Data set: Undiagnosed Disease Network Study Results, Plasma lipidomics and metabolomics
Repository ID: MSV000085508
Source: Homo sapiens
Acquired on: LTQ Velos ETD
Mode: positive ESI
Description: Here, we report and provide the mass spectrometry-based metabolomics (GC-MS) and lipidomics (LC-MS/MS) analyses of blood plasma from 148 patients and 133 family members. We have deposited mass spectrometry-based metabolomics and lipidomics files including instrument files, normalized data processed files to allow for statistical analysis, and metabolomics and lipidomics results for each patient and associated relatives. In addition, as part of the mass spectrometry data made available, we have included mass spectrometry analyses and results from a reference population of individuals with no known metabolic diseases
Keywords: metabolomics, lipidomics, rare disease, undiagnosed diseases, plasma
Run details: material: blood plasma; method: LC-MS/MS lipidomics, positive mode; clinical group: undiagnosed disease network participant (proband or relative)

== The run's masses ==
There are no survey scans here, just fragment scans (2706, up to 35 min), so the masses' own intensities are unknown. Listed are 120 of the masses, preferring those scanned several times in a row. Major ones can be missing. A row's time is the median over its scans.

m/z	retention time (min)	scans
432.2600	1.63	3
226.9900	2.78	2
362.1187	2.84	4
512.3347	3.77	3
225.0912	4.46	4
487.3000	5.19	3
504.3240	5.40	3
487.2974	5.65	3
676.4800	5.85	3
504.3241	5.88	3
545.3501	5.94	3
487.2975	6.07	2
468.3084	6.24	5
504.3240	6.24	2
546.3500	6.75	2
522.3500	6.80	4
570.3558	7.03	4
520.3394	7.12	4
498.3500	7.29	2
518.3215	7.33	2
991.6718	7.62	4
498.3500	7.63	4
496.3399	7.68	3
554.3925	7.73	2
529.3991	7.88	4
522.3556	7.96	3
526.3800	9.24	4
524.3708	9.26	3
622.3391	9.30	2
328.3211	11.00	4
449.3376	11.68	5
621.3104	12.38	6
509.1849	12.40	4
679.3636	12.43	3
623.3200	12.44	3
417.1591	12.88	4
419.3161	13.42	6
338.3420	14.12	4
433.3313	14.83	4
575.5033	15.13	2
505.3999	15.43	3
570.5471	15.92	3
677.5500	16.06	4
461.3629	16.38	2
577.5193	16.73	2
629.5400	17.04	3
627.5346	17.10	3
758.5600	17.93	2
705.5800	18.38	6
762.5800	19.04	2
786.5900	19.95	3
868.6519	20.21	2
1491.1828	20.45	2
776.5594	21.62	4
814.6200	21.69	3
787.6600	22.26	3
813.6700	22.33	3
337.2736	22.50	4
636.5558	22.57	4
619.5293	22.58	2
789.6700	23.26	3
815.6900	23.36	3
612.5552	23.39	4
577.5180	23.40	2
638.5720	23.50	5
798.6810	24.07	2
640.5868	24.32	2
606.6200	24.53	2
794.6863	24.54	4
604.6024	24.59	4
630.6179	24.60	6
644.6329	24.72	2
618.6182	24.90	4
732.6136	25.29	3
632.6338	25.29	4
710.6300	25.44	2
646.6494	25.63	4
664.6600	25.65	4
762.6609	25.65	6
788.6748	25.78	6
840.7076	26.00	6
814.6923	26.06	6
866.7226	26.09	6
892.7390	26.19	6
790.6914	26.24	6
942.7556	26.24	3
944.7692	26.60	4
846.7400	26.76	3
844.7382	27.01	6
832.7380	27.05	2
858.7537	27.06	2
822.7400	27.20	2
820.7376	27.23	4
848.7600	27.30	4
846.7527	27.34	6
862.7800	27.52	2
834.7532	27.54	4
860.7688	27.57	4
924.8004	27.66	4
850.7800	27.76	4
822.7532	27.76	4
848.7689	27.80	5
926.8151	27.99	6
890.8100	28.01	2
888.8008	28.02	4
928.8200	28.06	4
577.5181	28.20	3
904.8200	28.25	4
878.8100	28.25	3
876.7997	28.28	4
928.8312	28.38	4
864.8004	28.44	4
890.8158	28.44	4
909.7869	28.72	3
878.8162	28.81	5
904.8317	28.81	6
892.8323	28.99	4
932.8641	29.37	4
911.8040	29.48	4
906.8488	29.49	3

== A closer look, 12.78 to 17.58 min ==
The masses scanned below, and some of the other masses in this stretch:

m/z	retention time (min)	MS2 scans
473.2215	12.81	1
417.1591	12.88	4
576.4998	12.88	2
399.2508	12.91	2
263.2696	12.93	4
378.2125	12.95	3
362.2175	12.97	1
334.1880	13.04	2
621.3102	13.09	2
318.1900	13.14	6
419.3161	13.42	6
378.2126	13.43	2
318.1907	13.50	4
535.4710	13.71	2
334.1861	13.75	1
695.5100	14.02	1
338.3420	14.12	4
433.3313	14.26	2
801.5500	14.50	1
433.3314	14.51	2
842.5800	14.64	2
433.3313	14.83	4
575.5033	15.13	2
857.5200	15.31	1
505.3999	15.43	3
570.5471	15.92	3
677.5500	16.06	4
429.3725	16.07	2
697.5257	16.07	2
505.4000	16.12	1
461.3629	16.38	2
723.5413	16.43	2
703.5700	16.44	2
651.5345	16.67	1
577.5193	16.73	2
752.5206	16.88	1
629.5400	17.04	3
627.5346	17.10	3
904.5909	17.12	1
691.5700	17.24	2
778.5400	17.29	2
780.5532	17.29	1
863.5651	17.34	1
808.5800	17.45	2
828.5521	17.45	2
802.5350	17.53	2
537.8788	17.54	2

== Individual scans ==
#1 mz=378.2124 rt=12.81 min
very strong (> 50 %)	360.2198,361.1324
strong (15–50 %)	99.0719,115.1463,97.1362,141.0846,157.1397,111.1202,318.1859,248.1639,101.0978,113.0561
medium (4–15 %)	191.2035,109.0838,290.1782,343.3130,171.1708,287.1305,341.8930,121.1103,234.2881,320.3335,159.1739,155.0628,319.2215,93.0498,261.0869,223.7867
Best ion formula, uncertain: C17H32NO8+. This scan alone may not settle the call.

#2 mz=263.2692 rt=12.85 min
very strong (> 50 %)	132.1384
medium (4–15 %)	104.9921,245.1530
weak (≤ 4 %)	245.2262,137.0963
Best ion formula, uncertain: C14H35N2O2+. (p = 0.74).
Fragment ions: m/z 132.1384 C7H18NO+

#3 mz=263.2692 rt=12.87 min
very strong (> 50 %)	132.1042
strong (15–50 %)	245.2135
Best ion formula, uncertain: C14H35N2O2+. This scan alone may not settle the call. Much of the strong signal is not assigned to this ion.

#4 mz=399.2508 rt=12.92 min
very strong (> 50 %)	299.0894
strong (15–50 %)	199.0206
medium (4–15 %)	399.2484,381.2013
Composition C18H40O7P+; not identified further. This scan alone may not settle the call. Much of the strong signal is not assigned to this ion.

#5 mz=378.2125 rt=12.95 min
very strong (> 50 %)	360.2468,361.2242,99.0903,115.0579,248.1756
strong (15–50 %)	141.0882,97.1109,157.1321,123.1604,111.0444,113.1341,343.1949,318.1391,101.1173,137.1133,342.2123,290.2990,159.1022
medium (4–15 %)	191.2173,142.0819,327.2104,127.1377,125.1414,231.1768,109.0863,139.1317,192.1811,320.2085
Composition C17H32NO8+; not identified further. This scan alone may not settle the call.

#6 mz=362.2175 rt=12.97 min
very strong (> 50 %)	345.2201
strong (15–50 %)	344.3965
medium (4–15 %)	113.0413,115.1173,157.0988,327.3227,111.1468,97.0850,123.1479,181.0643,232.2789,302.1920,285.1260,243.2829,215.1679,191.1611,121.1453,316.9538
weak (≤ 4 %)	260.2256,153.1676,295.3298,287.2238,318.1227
Composition C17H32NO7+; not identified further. This scan alone may not settle the call.

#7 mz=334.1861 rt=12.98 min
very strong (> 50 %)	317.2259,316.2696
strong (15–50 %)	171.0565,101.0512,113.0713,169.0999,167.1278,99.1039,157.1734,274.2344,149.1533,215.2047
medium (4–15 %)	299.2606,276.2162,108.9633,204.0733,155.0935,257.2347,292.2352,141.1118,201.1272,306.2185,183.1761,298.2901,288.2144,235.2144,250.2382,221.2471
Best ion formula, uncertain: C15H28NO7+. This scan alone may not settle the call. Much of the strong signal is not assigned to this ion.

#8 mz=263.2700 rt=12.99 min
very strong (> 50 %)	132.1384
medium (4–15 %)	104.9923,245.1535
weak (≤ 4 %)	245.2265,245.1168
Best ion formula, uncertain: C14H35N2O2+. (p = 0.74).
Fragment ions: m/z 132.1384 C7H18NO+

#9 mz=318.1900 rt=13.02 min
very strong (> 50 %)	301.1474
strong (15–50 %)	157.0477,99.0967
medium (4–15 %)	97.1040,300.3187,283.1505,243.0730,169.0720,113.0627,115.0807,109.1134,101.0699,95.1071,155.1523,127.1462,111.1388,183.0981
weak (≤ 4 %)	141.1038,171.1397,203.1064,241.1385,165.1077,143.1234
Composition C15H28NO6+; not identified further. This scan alone may not settle the call. Much of the strong signal is not assigned to this ion.

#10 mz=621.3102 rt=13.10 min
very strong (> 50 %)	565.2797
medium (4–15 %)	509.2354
Composition C33H51O7P2+; not identified further. This scan alone may not settle the call.

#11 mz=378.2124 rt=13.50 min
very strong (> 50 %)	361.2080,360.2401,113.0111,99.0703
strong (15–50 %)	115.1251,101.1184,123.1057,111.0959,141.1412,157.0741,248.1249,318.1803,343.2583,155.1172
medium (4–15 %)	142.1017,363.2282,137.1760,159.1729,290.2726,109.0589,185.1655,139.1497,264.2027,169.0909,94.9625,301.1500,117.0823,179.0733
Best ion formula, uncertain: C17H32NO8+. This scan alone may not settle the call.

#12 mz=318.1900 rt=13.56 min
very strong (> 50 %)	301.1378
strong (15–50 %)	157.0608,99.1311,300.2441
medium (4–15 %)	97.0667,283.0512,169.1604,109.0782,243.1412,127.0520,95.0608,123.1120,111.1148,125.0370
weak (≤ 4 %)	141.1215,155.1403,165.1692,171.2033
Composition C15H28NO6+; not identified further. This scan alone may not settle the call. Much of the strong signal is not assigned to this ion.

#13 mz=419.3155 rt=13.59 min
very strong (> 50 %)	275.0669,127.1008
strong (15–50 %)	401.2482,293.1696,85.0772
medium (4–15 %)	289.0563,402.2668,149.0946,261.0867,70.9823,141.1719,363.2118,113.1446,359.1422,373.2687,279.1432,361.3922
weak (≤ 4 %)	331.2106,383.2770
Best ion formula, uncertain: C26H43O4+. This scan alone may not settle the call. Much of the strong signal is not assigned to this ion.

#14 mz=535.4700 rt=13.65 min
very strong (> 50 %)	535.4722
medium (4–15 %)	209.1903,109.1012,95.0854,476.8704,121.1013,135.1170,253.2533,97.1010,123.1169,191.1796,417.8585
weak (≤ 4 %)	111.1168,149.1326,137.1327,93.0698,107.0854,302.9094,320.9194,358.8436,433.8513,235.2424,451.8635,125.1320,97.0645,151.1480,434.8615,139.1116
Best ion formula, uncertain: C34H63O4+.
Fragment ions: m/z 93.0698 C7H9+; m/z 95.0854 C7H11+; m/z 97.0645 C6H9O+; m/z 97.1010 C7H13+; m/z 107.0854 C8H11+; m/z 109.1012 C8H13+; m/z 111.1168 C8H15+; m/z 121.1013 C9H13+; m/z 123.1169 C9H15+; m/z 125.1320 C9H17+; m/z 135.1170 C10H15+; m/z 137.1327 C10H17+; m/z 139.1116 C9H15O+; m/z 149.1326 C11H17+; m/z 151.1480 C11H19+; m/z 191.1796 C14H23+; m/z 209.1903 C14H25O+; m/z 235.2424 C17H31+; m/z 253.2533 C17H33O+; m/z 535.4722 C34H63O4+ (precursor)

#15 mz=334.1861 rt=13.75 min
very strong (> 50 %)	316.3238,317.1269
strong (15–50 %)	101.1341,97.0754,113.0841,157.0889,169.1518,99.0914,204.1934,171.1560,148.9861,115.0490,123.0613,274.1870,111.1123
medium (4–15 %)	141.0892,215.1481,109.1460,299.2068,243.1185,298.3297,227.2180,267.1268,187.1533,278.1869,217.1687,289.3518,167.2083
By mass alone: 99.0914 C5H11N2+, 97.0754 C5H9N2+.

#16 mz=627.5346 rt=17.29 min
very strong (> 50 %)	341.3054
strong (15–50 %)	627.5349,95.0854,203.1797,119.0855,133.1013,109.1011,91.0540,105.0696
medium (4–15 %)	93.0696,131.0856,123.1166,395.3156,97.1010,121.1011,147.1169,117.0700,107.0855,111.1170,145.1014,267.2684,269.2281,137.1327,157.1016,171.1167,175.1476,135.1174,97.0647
Best ion formula, uncertain: C41H71O4+.
Fragment ions: m/z 91.0540 C7H7+; m/z 93.0696 C7H9+; m/z 95.0854 C7H11+; m/z 97.0647 C6H9O+; m/z 97.1010 C7H13+; m/z 105.0696 C8H9+; m/z 107.0855 C8H11+; m/z 109.1011 C8H13+; m/z 111.1170 C8H15+; m/z 117.0700 C9H9+; m/z 119.0855 C9H11+; m/z 121.1011 C9H13+; m/z 123.1166 C9H15+; m/z 131.0856 C10H11+; m/z 133.1013 C10H13+; m/z 135.1174 C10H15+; m/z 137.1327 C10H17+; m/z 145.1014 C11H13+; m/z 147.1169 C11H15+; m/z 157.1016 C12H13+; m/z 171.1167 C13H15+; m/z 175.1476 C13H19+; m/z 203.1797 C15H23+; m/z 267.2684 C18H35O+; m/z 341.3054 C21H41O3+; m/z 395.3156 C24H43O4+; m/z 627.5349 C41H71O4+ (precursor)

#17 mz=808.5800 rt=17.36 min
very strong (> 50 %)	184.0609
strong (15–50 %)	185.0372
Tentatively the lipid PC 38:6 (C46H80NO8P, [M+H]+). The selected precursor is its M+2 isotope peak. (p = 0.50)

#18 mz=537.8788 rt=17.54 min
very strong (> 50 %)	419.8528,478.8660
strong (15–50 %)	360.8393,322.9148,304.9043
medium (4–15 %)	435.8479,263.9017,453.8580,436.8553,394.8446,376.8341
Reads as inorganic or metal-containing ion. (p = 0.80)

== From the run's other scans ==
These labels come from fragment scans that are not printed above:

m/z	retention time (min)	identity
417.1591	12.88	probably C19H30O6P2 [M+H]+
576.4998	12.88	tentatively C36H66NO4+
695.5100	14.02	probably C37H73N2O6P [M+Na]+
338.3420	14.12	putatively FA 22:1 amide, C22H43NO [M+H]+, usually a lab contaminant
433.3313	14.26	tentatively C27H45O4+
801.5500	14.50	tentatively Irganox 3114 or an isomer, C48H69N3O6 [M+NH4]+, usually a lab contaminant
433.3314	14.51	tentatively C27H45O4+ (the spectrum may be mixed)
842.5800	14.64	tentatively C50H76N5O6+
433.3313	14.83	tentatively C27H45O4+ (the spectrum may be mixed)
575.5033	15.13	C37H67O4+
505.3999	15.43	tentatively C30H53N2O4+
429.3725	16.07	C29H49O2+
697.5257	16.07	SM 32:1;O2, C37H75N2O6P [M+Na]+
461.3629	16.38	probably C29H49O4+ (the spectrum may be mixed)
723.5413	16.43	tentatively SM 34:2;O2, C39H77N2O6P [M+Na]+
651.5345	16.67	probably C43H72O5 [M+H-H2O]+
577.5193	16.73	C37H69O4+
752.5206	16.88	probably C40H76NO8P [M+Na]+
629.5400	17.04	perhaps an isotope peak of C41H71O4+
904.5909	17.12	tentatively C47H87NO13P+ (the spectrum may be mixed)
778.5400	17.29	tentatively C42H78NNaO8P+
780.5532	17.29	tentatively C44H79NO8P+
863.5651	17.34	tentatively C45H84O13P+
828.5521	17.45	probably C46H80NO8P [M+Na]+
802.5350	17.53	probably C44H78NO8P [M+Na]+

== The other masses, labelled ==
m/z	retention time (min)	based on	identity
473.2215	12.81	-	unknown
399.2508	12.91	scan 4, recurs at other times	probably C18H40O7P+ (the spectrum may be mixed) (perhaps background, or a peak's tail)
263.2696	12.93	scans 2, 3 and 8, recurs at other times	tentatively C14H35N2O2+ (perhaps background, or a peak's tail)
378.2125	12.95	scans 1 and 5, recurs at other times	tentatively C17H32NO8+ (perhaps background, or a peak's tail)
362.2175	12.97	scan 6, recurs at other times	probably C17H32NO7+ (perhaps background, or a peak's tail)
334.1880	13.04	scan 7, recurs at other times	tentatively C15H28NO7+ (the spectrum may be mixed) (perhaps background, or a peak's tail)
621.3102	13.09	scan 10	probably C33H51O7P2+
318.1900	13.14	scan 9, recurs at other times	probably C15H28NO6+ (the spectrum may be mixed) (perhaps background, or a peak's tail)
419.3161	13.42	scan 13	tentatively C26H43O4+ (the spectrum may be mixed)
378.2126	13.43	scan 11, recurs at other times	tentatively C17H32NO8+ (perhaps background, or a peak's tail)
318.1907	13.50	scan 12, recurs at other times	probably C15H28NO6+ (the spectrum may be mixed) (perhaps background, or a peak's tail)
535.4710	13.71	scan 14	tentatively C34H63O4+
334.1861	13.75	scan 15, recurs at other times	unknown (perhaps background, or a peak's tail)
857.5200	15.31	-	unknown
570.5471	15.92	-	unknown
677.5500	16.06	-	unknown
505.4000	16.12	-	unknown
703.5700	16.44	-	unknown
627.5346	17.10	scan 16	tentatively C41H71O4+
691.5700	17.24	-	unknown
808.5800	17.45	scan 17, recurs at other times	perhaps an isotope peak of C46H81NO8P+ (perhaps background, or a peak's tail)
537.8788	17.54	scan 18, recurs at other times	probably an inorganic or metal-containing ion (perhaps background, or a peak's tail)